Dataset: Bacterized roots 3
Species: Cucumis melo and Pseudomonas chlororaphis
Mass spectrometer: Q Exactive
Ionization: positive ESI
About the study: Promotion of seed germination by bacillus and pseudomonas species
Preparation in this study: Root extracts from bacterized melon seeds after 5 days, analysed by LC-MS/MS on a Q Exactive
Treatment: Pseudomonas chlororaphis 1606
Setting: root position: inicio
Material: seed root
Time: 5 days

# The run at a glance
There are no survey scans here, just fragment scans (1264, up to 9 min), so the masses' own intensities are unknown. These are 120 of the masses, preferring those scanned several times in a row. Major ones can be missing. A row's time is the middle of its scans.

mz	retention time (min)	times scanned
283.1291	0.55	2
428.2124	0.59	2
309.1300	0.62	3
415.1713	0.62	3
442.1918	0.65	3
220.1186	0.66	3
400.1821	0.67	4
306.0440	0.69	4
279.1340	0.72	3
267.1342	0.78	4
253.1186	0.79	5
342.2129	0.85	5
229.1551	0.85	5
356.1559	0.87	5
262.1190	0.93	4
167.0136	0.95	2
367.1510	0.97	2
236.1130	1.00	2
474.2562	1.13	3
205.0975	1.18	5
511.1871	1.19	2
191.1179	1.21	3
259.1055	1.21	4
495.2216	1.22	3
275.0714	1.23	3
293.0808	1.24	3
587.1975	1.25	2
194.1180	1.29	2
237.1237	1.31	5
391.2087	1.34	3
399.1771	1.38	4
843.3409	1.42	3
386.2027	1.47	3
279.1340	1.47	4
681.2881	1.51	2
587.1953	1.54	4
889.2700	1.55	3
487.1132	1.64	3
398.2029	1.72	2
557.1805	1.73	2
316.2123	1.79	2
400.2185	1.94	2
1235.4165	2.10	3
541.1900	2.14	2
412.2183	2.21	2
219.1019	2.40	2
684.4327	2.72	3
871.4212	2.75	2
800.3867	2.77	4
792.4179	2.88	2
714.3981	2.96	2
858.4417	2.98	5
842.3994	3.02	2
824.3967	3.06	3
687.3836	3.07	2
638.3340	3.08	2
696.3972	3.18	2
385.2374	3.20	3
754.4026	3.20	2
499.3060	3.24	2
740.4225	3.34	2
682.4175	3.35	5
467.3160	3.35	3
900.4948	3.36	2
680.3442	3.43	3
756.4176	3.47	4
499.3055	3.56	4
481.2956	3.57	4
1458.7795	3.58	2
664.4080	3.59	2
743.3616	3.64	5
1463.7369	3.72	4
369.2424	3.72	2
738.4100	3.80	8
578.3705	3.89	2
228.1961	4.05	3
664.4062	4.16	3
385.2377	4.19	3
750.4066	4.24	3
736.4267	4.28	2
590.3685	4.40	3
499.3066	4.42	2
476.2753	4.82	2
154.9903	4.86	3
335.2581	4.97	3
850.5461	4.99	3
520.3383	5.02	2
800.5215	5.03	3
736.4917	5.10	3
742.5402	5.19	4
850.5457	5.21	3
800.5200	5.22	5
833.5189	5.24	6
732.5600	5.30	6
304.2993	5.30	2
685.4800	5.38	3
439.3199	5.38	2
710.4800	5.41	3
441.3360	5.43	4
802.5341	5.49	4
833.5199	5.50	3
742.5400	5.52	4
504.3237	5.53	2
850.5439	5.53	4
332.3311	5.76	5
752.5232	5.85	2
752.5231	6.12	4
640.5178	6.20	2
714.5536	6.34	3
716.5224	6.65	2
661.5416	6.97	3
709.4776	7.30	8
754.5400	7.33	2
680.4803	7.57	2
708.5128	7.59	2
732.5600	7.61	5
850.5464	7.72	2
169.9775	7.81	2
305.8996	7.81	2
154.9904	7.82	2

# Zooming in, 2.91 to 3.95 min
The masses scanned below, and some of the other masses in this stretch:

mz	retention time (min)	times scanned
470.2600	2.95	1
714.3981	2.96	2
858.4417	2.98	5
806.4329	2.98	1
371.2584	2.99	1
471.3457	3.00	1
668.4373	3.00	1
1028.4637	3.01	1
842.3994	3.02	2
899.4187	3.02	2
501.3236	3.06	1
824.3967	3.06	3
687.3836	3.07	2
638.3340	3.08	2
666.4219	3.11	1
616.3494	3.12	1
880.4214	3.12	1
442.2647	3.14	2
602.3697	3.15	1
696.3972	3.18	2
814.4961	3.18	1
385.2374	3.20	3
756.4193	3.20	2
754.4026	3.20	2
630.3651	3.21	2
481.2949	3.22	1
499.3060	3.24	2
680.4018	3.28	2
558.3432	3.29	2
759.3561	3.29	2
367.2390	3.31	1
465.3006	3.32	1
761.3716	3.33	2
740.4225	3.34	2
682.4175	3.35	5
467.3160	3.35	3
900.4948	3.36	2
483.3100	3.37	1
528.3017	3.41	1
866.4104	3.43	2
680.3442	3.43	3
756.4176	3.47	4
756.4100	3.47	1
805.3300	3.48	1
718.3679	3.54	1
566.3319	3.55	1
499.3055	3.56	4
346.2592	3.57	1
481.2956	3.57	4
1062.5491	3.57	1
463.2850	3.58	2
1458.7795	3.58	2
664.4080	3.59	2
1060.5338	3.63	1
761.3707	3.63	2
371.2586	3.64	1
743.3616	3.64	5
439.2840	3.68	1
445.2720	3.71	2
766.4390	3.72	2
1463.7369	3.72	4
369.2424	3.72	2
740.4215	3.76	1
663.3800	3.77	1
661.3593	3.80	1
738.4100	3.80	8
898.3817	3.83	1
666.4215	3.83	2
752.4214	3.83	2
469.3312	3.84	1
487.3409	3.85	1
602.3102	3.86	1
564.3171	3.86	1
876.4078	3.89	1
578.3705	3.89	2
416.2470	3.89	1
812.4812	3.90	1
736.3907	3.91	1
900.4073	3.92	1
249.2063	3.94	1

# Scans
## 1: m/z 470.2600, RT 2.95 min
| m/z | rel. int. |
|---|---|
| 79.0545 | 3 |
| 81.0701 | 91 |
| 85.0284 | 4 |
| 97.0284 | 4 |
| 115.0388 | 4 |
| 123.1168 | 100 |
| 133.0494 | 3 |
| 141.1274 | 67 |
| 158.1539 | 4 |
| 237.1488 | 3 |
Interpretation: Best ion formula, uncertain: C20H40NO11+. Confidence 0.73.
Fragment ions:
81.0701 = C6H9+
97.0284 = C5H5O2+
123.1168 = C9H15+
141.1274 = C9H17O+
158.1539 = C9H20NO+

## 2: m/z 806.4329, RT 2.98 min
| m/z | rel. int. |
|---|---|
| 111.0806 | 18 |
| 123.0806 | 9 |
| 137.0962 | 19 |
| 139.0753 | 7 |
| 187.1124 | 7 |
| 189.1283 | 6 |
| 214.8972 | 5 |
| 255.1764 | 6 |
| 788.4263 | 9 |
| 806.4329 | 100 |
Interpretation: Low-mass fragments fit 137.0962 C9H13O+, 123.0806 C8H11O+, 111.0806 C7H11O+.

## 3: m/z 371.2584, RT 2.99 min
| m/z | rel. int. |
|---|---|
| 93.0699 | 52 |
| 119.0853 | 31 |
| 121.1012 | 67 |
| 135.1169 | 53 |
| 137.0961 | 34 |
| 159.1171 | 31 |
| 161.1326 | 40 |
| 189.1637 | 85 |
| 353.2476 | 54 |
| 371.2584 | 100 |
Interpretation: Composition C24H35O3+; not identified further. Confidence 1.00.
Fragment ions:
93.0699 = C7H9+
119.0853 = C9H11+
121.1012 = C9H13+
135.1169 = C10H15+
137.0961 = C9H13O+
159.1171 = C12H15+
161.1326 = C12H17+
189.1637 = C14H21+
353.2476 = C24H33O2+
371.2584 = C24H35O3+ precursor

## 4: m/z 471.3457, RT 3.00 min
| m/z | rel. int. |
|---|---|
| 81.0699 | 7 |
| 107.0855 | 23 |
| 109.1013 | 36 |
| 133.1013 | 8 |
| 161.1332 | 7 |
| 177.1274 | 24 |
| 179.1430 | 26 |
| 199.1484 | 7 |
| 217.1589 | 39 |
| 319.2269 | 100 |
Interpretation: Composition C30H47O4+; not identified further. Confidence 1.00.
Candidates for C30H46O4 [M+H]+, with the chance of each:
enoxolone, CC1(C(=O)O)CCC2(C)CCC3(C)C(=CC(=O)C4C5(C)CCC(O)C(C)(C)C5CCC43C)C2C1: 7%
CC(C)=CC1CC(C)(O)C2C(CC3(C)C4CC=C5C(CCC(O)C5(C)C)C4(C)C(=O)CC23C)O1: 3%
something else: 90%
Fragment ions:
81.0699 = C6H9+
107.0855 = C8H11+
109.1013 = C8H13+
133.1013 = C10H13+
161.1332 = C12H17+
177.1274 = C12H17O+
179.1430 = C12H19O+
199.1484 = C15H19+
217.1589 = C15H21O+
319.2269 = C20H31O3+

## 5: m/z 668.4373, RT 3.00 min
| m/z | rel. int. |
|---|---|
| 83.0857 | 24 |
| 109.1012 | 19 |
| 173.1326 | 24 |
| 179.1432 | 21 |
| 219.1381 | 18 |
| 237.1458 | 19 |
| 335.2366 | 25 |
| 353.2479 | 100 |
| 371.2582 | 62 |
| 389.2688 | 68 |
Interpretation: Likely formula C36H58O10 ([M+NH4]+, ion C36H62NO10+). Confidence 0.90. Likely class: Steroids and steroid derivatives.
Fragment ions:
83.0857 = C6H11+
109.1012 = C8H13+
173.1326 = C13H17+
179.1432 = C12H19O+
219.1381 = C14H19O2+
335.2366 = C24H31O+
353.2479 = C24H33O2+
371.2582 = C24H35O3+
389.2688 = C24H37O4+

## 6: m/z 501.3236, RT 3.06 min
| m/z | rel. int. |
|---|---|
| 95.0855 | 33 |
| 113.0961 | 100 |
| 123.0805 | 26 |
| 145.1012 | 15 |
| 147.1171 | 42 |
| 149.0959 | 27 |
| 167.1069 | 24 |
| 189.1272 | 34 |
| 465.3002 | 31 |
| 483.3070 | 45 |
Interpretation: Composition C30H45O6+; not identified further. Confidence 1.00.
Candidates, with the chance of each:
Cucurbitacin R, CC(C)(O)CCC(=O)C(C)(O)C1C(O)CC2(C)C3CC=C4C(CC(O)C(=O)C4(C)C)C3(C)C(=O)CC12C as [M+H-H2O]+: 19%
CC1(C)CCC(=O)C(C)(C2C(O)CC3(C)C4CC=C5C(CC(=O)C(O)C5(C)C)C4(C)C(=O)CC23C)O1 as [M+H]+: 4%
C=C(C)CCC(=O)C(C)(O)C1C(O)CC2(C)C3CC=C4C(CC(O)C(=O)C4(C)C)C3(C)C(=O)CC12C as [M+H]+ (in silico): 3%
something else: 74%
Fragment ions:
95.0855 = C7H11+
113.0961 = C7H13O+
123.0805 = C8H11O+
145.1012 = C11H13+
147.1171 = C11H15+
149.0959 = C10H13O+
167.1069 = C10H15O2+
189.1272 = C13H17O+
465.3002 = C30H41O4+

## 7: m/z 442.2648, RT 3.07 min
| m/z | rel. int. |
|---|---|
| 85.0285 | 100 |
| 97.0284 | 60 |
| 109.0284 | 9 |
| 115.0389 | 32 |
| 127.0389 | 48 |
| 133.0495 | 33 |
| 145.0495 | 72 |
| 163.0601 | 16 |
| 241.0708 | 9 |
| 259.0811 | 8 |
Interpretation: [M+NH4]+ of 2-octoxy-6-[[(2S,3R,4S,5R)-3,4,5-trihydroxyoxan-2-yl]oxymethyl]oxane-3,4,5-triol (C19H36O10); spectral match. CCCCCCCCOC1OC(COC2OCC(O)C(O)C2O)C(O)C(O)C1O Stereochemistry is not determined.
Fragment ions:
85.0285 = C4H5O2+
97.0284 = C5H5O2+
109.0284 = C6H5O2+
115.0389 = C5H7O3+
127.0389 = C6H7O3+
133.0495 = C5H9O4+
145.0495 = C6H9O4+
163.0601 = C6H11O5+
241.0708 = C11H13O6+

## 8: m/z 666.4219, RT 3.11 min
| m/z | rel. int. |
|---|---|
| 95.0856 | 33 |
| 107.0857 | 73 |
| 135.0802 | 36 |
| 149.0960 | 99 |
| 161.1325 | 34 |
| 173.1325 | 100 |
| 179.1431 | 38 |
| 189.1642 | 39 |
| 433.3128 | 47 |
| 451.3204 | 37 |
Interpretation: Likely formula C36H56O10 ([M+NH4]+, ion C36H60NO10+). Confidence 0.94.
Fragment ions:
95.0856 = C7H11+
107.0857 = C8H11+
135.0802 = C9H11O+
149.0960 = C10H13O+
161.1325 = C12H17+
173.1325 = C13H17+
179.1431 = C12H19O+
189.1642 = C14H21+

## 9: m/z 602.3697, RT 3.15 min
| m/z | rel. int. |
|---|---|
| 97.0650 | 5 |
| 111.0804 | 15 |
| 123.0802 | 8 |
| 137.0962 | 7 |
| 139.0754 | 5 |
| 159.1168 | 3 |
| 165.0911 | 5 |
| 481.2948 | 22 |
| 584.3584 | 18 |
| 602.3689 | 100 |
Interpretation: Composition C34H52NO8+; not identified further. Confidence 0.92.
Fragment ions:
97.0650 = C6H9O+
111.0804 = C7H11O+
123.0802 = C8H11O+
137.0962 = C9H13O+
139.0754 = C8H11O2+
159.1168 = C12H15+
165.0911 = C10H13O2+
481.2948 = C30H41O5+
584.3584 = C34H50NO7+
602.3689 = C34H52NO8+ precursor

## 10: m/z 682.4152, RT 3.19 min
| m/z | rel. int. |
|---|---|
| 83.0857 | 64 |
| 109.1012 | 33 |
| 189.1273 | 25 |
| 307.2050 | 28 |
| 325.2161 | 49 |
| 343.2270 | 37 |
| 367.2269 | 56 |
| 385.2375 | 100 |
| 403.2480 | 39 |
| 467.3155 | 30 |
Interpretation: Likely formula C36H56O11 ([M+NH4]+, ion C36H60NO11+). Confidence 0.99.
Fragment ions:
83.0857 = C6H11+
109.1012 = C8H13+
189.1273 = C13H17O+
307.2050 = C22H27O+
325.2161 = C22H29O2+
343.2270 = C22H31O3+
367.2269 = C24H31O3+
385.2375 = C24H33O4+
403.2480 = C24H35O5+

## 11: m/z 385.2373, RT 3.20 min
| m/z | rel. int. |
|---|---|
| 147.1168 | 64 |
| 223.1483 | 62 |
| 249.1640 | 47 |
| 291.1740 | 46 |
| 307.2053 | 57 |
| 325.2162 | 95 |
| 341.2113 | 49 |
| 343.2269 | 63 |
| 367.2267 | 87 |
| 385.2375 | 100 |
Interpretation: Composition C24H33O4+; not identified further. May be an in-source fragment. Confidence 1.00.
Fragment ions:
147.1168 = C11H15+
223.1483 = C17H19+
249.1640 = C19H21+
291.1740 = C21H23O+
307.2053 = C22H27O+
325.2162 = C22H29O2+
341.2113 = C22H29O3+
343.2269 = C22H31O3+
367.2267 = C24H31O3+
385.2375 = C24H33O4+ precursor

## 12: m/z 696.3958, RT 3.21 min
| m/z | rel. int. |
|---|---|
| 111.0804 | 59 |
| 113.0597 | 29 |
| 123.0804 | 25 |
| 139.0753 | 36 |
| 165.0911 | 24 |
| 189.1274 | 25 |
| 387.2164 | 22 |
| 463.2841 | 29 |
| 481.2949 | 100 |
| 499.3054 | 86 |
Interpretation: Tentative: arvenin III (C36H54O12, [M+NH4]+), CC(C)(O)C=CC(=O)C(C)(O)C1C(O)CC2(C)C3CC=C4C(CC(OC5OC(CO)C(O)C(O)C5O)C(=O)C4(C)C)C3(C)C(=O)CC12C, or a close isomer.
Fragment ions:
111.0804 = C7H11O+
113.0597 = C6H9O2+
123.0804 = C8H11O+
139.0753 = C8H11O2+
189.1274 = C13H17O+
387.2164 = C23H31O5+
499.3054 = C30H43O6+

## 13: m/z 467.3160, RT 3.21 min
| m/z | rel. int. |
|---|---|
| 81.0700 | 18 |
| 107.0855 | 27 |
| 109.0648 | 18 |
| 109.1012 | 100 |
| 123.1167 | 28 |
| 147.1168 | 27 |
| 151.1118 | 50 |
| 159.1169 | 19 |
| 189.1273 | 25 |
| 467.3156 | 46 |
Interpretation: Composition C30H43O4+; not identified further. May be an in-source fragment. Confidence 0.97.
Fragment ions:
81.0700 = C6H9+
107.0855 = C8H11+
109.0648 = C7H9O+
109.1012 = C8H13+
123.1167 = C9H15+
147.1168 = C11H15+
151.1118 = C10H15O+
159.1169 = C12H15+
189.1273 = C13H17O+
467.3156 = C30H43O4+ precursor

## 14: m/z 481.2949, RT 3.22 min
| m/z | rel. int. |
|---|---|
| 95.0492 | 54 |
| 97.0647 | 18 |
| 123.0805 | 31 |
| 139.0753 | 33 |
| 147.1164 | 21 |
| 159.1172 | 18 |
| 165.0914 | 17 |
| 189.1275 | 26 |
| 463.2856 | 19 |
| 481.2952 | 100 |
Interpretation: Composition C30H41O5+; not identified further. Confidence 1.00. Likely class: Steroids and steroid derivatives.
Fragment ions:
95.0492 = C6H7O+
97.0647 = C6H9O+
123.0805 = C8H11O+
139.0753 = C8H11O2+
147.1164 = C11H15+
159.1172 = C12H15+
165.0914 = C10H13O2+
189.1275 = C13H17O+
463.2856 = C30H39O4+
481.2952 = C30H41O5+ precursor

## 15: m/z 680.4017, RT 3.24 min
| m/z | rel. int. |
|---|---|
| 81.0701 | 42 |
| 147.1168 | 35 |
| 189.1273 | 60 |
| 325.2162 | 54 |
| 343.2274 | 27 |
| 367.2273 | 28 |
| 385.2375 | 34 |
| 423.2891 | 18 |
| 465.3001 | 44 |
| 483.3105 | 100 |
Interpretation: Likely formula C36H54O11 ([M+NH4]+, ion C36H58NO11+). Confidence 0.94.
Fragment ions:
81.0701 = C6H9+
147.1168 = C11H15+
189.1273 = C13H17O+
325.2162 = C22H29O2+
343.2274 = C22H31O3+
367.2273 = C24H31O3+
385.2375 = C24H33O4+
423.2891 = C28H39O3+
483.3105 = C30H43O5+

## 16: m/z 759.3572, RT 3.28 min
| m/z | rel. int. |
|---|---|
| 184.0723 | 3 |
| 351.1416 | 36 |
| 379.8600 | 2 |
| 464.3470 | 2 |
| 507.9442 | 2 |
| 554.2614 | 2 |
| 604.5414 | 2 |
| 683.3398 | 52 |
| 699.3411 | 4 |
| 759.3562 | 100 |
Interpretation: Likely formula C38H56O14 ([M+Na]+, ion C38H56NaO14+). Confidence 0.98.
Candidates for C38H56O14 [M+Na]+, with the chance of each:
CC(=O)OC(C)(C)C=CC(=O)C(C)(O)C1C(O)CC2(C)C3CC=C4C(CC(OC5OC(CO)C(O)C(O)C5O)C(=O)C4(C)C)C3(CO)C(=O)CC12C: 6%
CC(C)(C=CC(=O)C(C)(O)C1C(O)CC2(C)C3CC=C4C(CC(OC5OC(CO)C(O)C(O)C5O)C(=O)C4(C)C)C3(C)C(=O)CC12C)OC(=O)CO (in silico): 4%
something else: 90%
Fragment ions:
351.1416 = C16H24NaO7+
683.3398 = C36H52NaO11+
699.3411 = C38H51O12+
759.3562 = C38H56NaO14+ precursor

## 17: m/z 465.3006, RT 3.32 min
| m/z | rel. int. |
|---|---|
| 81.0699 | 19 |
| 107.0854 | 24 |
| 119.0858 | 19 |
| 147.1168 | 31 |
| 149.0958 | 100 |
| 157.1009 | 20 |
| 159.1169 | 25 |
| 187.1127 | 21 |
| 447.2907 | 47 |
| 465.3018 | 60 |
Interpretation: Composition C30H41O4+; not identified further. May be an in-source fragment. Confidence 1.00.
Fragment ions:
81.0699 = C6H9+
107.0854 = C8H11+
119.0858 = C9H11+
147.1168 = C11H15+
149.0958 = C10H13O+
157.1009 = C12H13+
159.1169 = C12H15+
187.1127 = C13H15O+
447.2907 = C30H39O3+
465.3018 = C30H41O4+ precursor

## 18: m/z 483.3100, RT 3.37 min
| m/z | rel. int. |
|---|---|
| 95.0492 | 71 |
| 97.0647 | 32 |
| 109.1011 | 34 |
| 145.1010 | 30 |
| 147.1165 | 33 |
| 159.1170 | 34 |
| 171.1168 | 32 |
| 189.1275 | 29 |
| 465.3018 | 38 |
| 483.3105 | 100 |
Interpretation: Composition C30H43O5+; not identified further. May be an in-source fragment. Confidence 1.00.
Fragment ions:
95.0492 = C6H7O+
97.0647 = C6H9O+
109.1011 = C8H13+
145.1010 = C11H13+
147.1165 = C11H15+
159.1170 = C12H15+
171.1168 = C13H15+
189.1275 = C13H17O+
465.3018 = C30H41O4+
483.3105 = C30H43O5+ precursor

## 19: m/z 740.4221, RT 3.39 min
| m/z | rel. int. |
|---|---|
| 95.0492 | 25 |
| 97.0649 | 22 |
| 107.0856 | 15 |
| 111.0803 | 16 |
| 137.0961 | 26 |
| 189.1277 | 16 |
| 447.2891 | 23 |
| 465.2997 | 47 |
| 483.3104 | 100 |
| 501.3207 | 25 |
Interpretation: Likely formula C38H58O13 ([M+NH4]+, ion C38H62NO13+). Confidence 0.99. Likely class: Steroids and steroid derivatives.
Candidates for C38H58O13 [M+NH4]+, with the chance of each:
CC(=O)OC(C)(C)C=CC(=O)C(C)(O)C1C(O)CC2(C)C3CC=C4C(CC(OC5OC(CO)C(O)C(O)C5O)C(O)C4(C)C)C3(C)C(=O)CC12C: 20%
something else: 80%
Fragment ions:
95.0492 = C6H7O+
97.0649 = C6H9O+
107.0856 = C8H11+
111.0803 = C7H11O+
137.0961 = C9H13O+
189.1277 = C13H17O+
483.3104 = C30H43O5+
501.3207 = C30H45O6+

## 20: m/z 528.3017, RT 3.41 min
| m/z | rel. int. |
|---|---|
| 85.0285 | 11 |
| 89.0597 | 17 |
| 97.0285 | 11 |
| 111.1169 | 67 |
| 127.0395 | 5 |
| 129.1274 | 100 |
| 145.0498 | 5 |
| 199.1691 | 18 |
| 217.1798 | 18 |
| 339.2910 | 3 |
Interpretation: Likely formula C23H42O12 ([M+NH4]+, ion C23H46NO12+). Confidence 0.97.
Fragment ions:
85.0285 = C4H5O2+
89.0597 = C4H9O2+
97.0285 = C5H5O2+
111.1169 = C8H15+
127.0395 = C6H7O3+
129.1274 = C8H17O+
145.0498 = C6H9O4+
199.1691 = C12H23O2+
217.1798 = C12H25O3+

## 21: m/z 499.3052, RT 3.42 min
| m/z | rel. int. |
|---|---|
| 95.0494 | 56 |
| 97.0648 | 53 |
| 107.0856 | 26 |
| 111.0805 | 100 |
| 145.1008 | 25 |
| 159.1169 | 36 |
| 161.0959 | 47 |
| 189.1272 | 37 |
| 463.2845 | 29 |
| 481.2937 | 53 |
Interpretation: Composition C30H43O6+; not identified further. Confidence 1.00.
Fragment ions:
95.0494 = C6H7O+
97.0648 = C6H9O+
107.0856 = C8H11+
111.0805 = C7H11O+
145.1008 = C11H13+
159.1169 = C12H15+
161.0959 = C11H13O+
189.1272 = C13H17O+
463.2845 = C30H39O4+
481.2937 = C30H41O5+

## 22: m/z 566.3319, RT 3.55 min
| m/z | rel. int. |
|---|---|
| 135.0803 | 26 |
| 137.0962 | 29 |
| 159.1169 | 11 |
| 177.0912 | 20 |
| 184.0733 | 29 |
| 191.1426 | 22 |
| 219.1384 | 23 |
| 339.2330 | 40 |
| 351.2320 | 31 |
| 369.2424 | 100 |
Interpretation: Likely formula C30H44O9 ([M+NH4]+, ion C30H48NO9+). Confidence 0.85.
Fragment ions:
135.0803 = C9H11O+
137.0962 = C9H13O+
159.1169 = C12H15+
177.0912 = C11H13O2+
191.1426 = C13H19O+
219.1384 = C14H19O2+
339.2330 = C23H31O2+
369.2424 = C24H33O3+

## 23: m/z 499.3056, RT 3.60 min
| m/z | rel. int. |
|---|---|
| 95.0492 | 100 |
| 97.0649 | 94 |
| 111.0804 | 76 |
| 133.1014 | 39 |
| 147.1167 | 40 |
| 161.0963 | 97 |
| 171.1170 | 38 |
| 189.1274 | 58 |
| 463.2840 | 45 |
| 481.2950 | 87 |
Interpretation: Composition C30H43O6+; not identified further. Confidence 1.00. Likely class: Steroids and steroid derivatives.
Fragment ions:
95.0492 = C6H7O+
97.0649 = C6H9O+
111.0804 = C7H11O+
133.1014 = C10H13+
147.1167 = C11H15+
161.0963 = C11H13O+
171.1170 = C13H15+
189.1274 = C13H17O+
463.2840 = C30H39O4+
481.2950 = C30H41O5+

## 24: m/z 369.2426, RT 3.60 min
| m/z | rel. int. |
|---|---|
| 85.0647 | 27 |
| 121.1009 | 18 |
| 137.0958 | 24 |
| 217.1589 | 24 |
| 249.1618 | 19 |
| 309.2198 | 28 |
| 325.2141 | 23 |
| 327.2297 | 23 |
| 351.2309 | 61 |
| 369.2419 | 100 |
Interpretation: Composition C24H33O3+; not identified further. Confidence 0.92.
Candidates for C24H34O4 [M+H-H2O]+, with the chance of each:
Proligestone, CCC1OC2(C(C)=O)CCC3(O1)C1CCC4=CC(=O)CCC4(C)C1CCC23C: 22%
something else: 78%
Fragment ions:
85.0647 = C5H9O+
121.1009 = C9H13+
137.0958 = C9H13O+
217.1589 = C15H21O+
351.2309 = C24H31O2+
369.2419 = C24H33O3+ precursor

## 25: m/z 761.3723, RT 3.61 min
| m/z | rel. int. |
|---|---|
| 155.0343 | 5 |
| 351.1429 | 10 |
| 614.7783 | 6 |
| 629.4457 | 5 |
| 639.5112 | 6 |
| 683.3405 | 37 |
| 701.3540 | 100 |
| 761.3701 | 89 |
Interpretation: Likely formula C38H58O14 ([M+Na]+, ion C38H58NaO14+). Confidence 0.98.
Candidates for C38H58O14 [M+Na]+, with the chance of each:
CC(=O)OC(C)(C)C=CC(=O)C(C)(O)C1C(O)CC2(C)C3C(O)C=C4C(CC(OC5OC(CO)C(O)C(O)C5O)C(O)C4(C)C)C3(C)C(=O)CC12C (in silico): 10%
something else: 90%
Fragment ions:
155.0343 = C7H7O4+
761.3701 = C38H58NaO14+ precursor

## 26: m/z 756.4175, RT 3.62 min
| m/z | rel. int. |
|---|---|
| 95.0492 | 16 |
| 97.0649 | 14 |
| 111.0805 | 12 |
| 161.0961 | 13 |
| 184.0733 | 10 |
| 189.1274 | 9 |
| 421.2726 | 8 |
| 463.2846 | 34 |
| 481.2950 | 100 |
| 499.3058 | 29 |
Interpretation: Level 3: related to the [M+NH4]+ ion of Cucurbitacin B 2-O-beta-D-glucoside, CC(=O)OC(C)(C)C=CC(=O)C(C)(O)C1C(O)CC2(C)C3CC=C4C(CC(OC5OC(CO)C(O)C(O)C5O)C(=O)C4(C)C)C3(C)C(=O)CC12C, with +H2O (+18.0106 Da). That gives C38H62NO14+. Treat the relationship as a lead only.
Fragment ions:
95.0492 = C6H7O+
97.0649 = C6H9O+
111.0805 = C7H11O+
161.0961 = C11H13O+
189.1274 = C13H17O+
499.3058 = C30H43O6+

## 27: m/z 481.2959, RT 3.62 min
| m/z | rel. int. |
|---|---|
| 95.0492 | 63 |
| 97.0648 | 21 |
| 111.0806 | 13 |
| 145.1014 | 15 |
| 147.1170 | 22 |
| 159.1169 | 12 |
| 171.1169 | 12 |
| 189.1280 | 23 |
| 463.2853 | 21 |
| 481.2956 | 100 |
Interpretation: Composition C30H41O5+; not identified further. Confidence 1.00.
Fragment ions:
95.0492 = C6H7O+
97.0648 = C6H9O+
111.0806 = C7H11O+
145.1014 = C11H13+
147.1170 = C11H15+
159.1169 = C12H15+
171.1169 = C13H15+
189.1280 = C13H17O+
463.2853 = C30H39O4+
481.2956 = C30H41O5+ precursor

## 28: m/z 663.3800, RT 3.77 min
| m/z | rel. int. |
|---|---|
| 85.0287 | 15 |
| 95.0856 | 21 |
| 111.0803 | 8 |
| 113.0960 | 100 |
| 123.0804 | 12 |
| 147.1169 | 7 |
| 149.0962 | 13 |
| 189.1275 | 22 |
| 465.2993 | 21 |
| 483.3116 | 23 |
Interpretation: Low-mass fragments fit 149.0962 C10H13O+, 147.1169 C11H15+, 123.0804 C8H11O+, 113.0960 C7H13O+, 111.0803 C7H11O+, 95.0856 C7H11+, 85.0287 C4H5O2+. Tentative formulas, best first: C42H51N2O5+ 0.15.

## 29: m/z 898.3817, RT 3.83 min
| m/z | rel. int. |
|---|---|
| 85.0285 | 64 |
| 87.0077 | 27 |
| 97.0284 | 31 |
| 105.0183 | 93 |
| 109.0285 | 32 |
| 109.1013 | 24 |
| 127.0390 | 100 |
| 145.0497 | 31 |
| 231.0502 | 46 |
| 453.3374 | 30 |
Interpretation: Low-mass fragments fit 145.0497 C6H9O4+, 127.0390 C6H7O3+, 109.1013 C8H13+, 109.0285 C6H5O2+, 105.0183 C3H5O4+, 97.0284 C5H5O2+, 87.0077 C3H3O3+, 85.0285 C4H5O2+.

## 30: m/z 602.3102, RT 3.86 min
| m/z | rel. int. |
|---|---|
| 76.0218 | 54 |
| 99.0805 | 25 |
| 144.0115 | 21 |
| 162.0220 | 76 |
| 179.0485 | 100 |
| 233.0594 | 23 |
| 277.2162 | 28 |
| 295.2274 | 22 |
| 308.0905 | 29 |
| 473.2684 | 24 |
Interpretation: Likely formula C28H47N3O9S ([M+H]+, ion C28H48N3O9S+). Confidence 0.74.
Candidates for C28H47N3O9S [M+H]+, with the chance of each:
CCCCCC(=O)CC(C=CCCCCCCCC(=O)O)SCC(NC(=O)CCC(N)C(=O)O)C(=O)NCC(=O)O (in silico): 6%
CCCCCC=CC(CC(=O)CCCCCCCC(=O)O)SCC(NC(=O)CCC(N)C(=O)O)C(=O)NCC(=O)O (in silico): 6%
something else: 88%
Fragment ions:
76.0218 = C2H6NS+
99.0805 = C6H11O+
144.0115 = C5H6NO2S+
162.0220 = C5H8NO3S+
277.2162 = C18H29O2+
295.2274 = C18H31O3+
308.0905 = C10H18N3O6S+
473.2684 = C23H41N2O6S+

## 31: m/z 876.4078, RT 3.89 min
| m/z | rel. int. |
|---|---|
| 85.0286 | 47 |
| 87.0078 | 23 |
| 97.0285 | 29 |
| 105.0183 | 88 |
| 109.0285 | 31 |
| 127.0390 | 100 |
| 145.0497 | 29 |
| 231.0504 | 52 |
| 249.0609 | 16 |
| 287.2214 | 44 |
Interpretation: Low-mass fragments fit 145.0497 C6H9O4+, 127.0390 C6H7O3+, 109.0285 C6H5O2+, 105.0183 C3H5O4+, 97.0285 C5H5O2+, 87.0078 C3H3O3+, 85.0286 C4H5O2+.

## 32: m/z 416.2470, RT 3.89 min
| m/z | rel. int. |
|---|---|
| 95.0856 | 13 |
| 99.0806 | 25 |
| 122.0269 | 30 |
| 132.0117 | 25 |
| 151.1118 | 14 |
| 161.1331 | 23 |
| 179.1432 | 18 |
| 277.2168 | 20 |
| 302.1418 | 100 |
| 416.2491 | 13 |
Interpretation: Tentative formulas, best first: C21H38NO5S+ 0.88. Top candidate: [M+H]+ of C21H37NO5S. Under C21H38NO5S+: fragments: 302.1418 C14H24NO4S+, 277.2168 C18H29O2+, 179.1432 C12H19O+, 161.1331 C12H17+, 151.1118 C10H15O+, 132.0117 C4H6NO2S+, 122.0269 C3H8NO2S+, 99.0806 C6H11O+, 95.0856 C7H11+.

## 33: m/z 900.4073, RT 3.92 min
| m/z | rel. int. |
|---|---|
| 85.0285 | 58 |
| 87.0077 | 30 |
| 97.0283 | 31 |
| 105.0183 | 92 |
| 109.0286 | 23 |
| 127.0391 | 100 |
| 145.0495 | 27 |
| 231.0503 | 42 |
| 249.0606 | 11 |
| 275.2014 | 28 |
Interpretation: Best ion formula, uncertain: C39H66NO22+. Confidence 0.54.
Fragment ions:
85.0285 = C4H5O2+
87.0077 = C3H3O3+
97.0283 = C5H5O2+
105.0183 = C3H5O4+
109.0286 = C6H5O2+
127.0391 = C6H7O3+
145.0495 = C6H9O4+
231.0503 = C9H11O7+
249.0606 = C9H13O8+
275.2014 = C18H27O2+

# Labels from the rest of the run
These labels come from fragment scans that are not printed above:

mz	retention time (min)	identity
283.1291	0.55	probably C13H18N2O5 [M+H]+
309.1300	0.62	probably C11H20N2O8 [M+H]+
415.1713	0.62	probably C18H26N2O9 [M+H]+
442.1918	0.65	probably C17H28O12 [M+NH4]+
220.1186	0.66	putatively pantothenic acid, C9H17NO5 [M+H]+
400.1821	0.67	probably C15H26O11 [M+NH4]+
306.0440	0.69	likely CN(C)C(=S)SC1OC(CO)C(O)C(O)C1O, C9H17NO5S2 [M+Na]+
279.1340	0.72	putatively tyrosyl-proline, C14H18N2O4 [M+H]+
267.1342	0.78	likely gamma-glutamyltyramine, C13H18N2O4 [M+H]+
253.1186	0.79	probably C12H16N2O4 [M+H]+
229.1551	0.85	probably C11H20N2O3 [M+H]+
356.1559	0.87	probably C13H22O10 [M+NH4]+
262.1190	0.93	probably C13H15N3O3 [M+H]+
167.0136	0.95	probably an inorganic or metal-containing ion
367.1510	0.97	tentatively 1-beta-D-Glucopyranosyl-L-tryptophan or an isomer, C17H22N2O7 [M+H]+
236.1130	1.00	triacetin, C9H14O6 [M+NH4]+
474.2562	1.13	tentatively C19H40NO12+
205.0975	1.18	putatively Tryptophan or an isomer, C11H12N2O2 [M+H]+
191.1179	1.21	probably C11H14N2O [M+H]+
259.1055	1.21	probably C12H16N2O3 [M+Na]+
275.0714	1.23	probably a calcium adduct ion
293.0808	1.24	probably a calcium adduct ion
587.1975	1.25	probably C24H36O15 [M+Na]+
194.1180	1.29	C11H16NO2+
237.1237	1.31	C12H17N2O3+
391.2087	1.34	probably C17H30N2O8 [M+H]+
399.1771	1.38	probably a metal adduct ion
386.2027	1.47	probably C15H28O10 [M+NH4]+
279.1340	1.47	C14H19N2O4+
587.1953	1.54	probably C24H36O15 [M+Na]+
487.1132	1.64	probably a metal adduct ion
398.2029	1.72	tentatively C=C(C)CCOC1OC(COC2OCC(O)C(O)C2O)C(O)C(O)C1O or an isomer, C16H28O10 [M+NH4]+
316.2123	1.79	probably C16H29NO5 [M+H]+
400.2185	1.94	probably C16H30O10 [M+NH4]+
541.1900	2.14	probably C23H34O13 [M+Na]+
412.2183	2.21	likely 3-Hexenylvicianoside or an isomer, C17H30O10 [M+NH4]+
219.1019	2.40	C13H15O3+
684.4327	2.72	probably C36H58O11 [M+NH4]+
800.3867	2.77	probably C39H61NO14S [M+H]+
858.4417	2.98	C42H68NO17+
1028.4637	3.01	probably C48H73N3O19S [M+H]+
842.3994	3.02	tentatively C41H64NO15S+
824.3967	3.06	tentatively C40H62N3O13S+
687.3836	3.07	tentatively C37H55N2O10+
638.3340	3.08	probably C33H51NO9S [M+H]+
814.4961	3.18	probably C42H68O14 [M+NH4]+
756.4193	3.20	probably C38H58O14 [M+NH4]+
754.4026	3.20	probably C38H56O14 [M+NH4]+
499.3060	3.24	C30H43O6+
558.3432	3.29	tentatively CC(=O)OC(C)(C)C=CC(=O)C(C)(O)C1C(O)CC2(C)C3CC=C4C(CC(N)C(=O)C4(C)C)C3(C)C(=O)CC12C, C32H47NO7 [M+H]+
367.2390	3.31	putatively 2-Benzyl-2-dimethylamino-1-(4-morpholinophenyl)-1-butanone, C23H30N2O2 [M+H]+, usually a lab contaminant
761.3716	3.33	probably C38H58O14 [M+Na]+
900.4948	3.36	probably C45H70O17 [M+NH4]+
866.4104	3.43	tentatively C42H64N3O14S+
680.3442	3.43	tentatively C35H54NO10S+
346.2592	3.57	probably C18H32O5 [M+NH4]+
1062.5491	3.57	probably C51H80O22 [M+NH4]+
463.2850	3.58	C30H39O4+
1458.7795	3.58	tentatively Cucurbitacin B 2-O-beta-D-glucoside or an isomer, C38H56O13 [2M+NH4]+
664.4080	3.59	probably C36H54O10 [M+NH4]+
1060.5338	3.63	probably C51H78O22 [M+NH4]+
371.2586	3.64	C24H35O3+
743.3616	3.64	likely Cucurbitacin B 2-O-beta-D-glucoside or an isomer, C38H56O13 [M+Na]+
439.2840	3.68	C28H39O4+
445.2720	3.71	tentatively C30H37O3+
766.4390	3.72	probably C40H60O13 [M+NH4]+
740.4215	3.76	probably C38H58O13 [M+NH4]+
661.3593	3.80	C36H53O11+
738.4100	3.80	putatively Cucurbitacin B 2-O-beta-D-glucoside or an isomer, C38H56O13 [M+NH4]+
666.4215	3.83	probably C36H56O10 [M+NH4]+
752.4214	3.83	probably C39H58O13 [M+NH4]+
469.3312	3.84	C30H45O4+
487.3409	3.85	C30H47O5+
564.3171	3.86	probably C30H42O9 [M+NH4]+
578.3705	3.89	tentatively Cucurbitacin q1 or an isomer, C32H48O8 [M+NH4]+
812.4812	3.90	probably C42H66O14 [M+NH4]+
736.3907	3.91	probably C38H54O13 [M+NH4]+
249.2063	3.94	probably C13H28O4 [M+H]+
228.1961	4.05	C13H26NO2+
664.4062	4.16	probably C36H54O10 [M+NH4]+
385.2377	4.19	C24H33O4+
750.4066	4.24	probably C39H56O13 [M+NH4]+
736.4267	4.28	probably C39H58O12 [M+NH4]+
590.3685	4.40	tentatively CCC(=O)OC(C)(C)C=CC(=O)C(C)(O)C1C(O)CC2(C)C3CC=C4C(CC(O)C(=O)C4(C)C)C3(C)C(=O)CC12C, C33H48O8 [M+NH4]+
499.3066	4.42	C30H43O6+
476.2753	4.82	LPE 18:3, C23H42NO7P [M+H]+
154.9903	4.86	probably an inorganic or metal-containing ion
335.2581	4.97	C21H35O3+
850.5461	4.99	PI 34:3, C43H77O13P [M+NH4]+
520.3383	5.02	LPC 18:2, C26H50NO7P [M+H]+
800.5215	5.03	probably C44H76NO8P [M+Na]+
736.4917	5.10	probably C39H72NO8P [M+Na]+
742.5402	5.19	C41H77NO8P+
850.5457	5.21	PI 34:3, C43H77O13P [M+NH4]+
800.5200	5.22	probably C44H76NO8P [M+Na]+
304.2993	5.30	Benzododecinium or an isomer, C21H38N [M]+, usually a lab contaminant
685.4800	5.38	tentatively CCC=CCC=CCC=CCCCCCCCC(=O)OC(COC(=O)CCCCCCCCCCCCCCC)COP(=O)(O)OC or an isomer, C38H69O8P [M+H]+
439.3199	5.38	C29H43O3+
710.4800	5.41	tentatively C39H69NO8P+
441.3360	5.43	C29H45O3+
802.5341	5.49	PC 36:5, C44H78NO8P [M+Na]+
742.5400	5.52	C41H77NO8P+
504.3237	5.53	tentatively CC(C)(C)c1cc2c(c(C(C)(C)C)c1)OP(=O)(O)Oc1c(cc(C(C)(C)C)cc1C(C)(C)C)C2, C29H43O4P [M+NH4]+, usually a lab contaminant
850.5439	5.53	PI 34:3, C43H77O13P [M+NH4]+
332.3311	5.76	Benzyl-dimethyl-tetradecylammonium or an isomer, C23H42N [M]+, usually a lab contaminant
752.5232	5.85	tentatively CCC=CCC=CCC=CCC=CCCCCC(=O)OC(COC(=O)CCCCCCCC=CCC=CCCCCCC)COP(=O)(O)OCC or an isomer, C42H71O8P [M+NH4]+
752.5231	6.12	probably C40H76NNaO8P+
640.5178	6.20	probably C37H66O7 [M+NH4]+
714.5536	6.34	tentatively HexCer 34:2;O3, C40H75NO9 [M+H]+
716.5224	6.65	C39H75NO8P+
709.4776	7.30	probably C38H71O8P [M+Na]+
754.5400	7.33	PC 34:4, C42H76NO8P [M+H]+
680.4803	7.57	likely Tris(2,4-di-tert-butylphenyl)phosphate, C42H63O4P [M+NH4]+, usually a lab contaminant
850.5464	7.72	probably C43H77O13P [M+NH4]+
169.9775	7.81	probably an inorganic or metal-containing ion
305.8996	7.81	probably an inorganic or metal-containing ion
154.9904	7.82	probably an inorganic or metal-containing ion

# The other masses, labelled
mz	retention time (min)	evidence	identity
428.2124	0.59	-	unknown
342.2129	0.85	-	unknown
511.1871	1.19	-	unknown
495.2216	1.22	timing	probably [2M+Na]+ of the molecule that gives 259.1055 (C12H16N2O3)
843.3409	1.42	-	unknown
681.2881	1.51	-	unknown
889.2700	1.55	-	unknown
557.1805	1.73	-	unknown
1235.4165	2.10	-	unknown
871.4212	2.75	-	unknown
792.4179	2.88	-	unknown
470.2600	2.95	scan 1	tentatively C20H40NO11+
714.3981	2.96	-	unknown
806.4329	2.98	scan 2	unknown
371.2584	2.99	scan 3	C24H35O3+
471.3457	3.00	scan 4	C30H47O4+
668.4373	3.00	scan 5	probably C36H58O10 [M+NH4]+
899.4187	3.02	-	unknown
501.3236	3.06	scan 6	C30H45O6+
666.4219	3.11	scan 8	probably C36H56O10 [M+NH4]+
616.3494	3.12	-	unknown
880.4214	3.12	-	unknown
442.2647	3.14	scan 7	putatively 2-octoxy-6-[[(2S,3R,4S,5R)-3,4,5-trihydroxyoxan-2-yl]oxymethyl]oxane-3,4,5-triol or an isomer, C19H36O10 [M+NH4]+
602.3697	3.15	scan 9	C34H52NO8+
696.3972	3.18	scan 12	tentatively arvenin III or an isomer, C36H54O12 [M+NH4]+
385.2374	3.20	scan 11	C24H33O4+
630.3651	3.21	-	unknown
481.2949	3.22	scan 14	C30H41O5+
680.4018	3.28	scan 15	probably C36H54O11 [M+NH4]+
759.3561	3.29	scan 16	probably C38H56O14 [M+Na]+
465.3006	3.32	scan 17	C30H41O4+
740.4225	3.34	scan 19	probably C38H58O13 [M+NH4]+
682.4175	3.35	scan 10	probably C36H56O11 [M+NH4]+
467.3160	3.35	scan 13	C30H43O4+
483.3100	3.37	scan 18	C30H43O5+
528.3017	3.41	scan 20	probably C23H42O12 [M+NH4]+
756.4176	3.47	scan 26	C38H62NO14+
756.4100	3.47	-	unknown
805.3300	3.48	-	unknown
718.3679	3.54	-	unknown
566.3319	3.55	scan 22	probably C30H44O9 [M+NH4]+
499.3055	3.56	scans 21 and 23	C30H43O6+
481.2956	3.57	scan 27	C30H41O5+
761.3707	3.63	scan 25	probably C38H58O14 [M+Na]+
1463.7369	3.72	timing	probably [2M+Na]+ of the molecule that gives 738.4100 (putatively Cucurbitacin B 2-O-beta-D-glucoside or an isomer)
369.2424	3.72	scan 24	C24H33O3+
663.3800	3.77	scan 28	unknown
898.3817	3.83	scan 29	unknown
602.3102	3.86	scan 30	probably C28H47N3O9S [M+H]+
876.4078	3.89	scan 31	unknown
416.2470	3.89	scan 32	unknown
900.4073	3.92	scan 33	tentatively C39H66NO22+
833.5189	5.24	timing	probably [M+H]+ of the molecule that gives 850.5457 (PI 34:3)
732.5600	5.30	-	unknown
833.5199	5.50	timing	probably [M+H]+ of the molecule that gives 850.5439 (PI 34:3)
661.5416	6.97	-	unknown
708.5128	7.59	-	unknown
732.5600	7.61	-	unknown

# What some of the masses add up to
- At 1.21 min, 2 masses probably come from one molecule, C12H16N2O3: 259.1055 [M+Na]+ and 495.2216 [2M+Na]+.
- At 3.80 min, 2 masses probably come from one molecule, putatively Cucurbitacin B 2-O-beta-D-glucoside or an isomer (C38H56O13): 738.4100 [M+NH4]+ and 1463.7369 [2M+Na]+.
- At 5.21 min, 2 masses probably come from one molecule, PI 34:3 (C43H77O13P): 850.5457 [M+NH4]+ and 833.5189 [M+H]+.
- At 5.53 min, 2 masses probably come from one molecule, PI 34:3 (C43H77O13P): 850.5439 [M+NH4]+ and 833.5199 [M+H]+.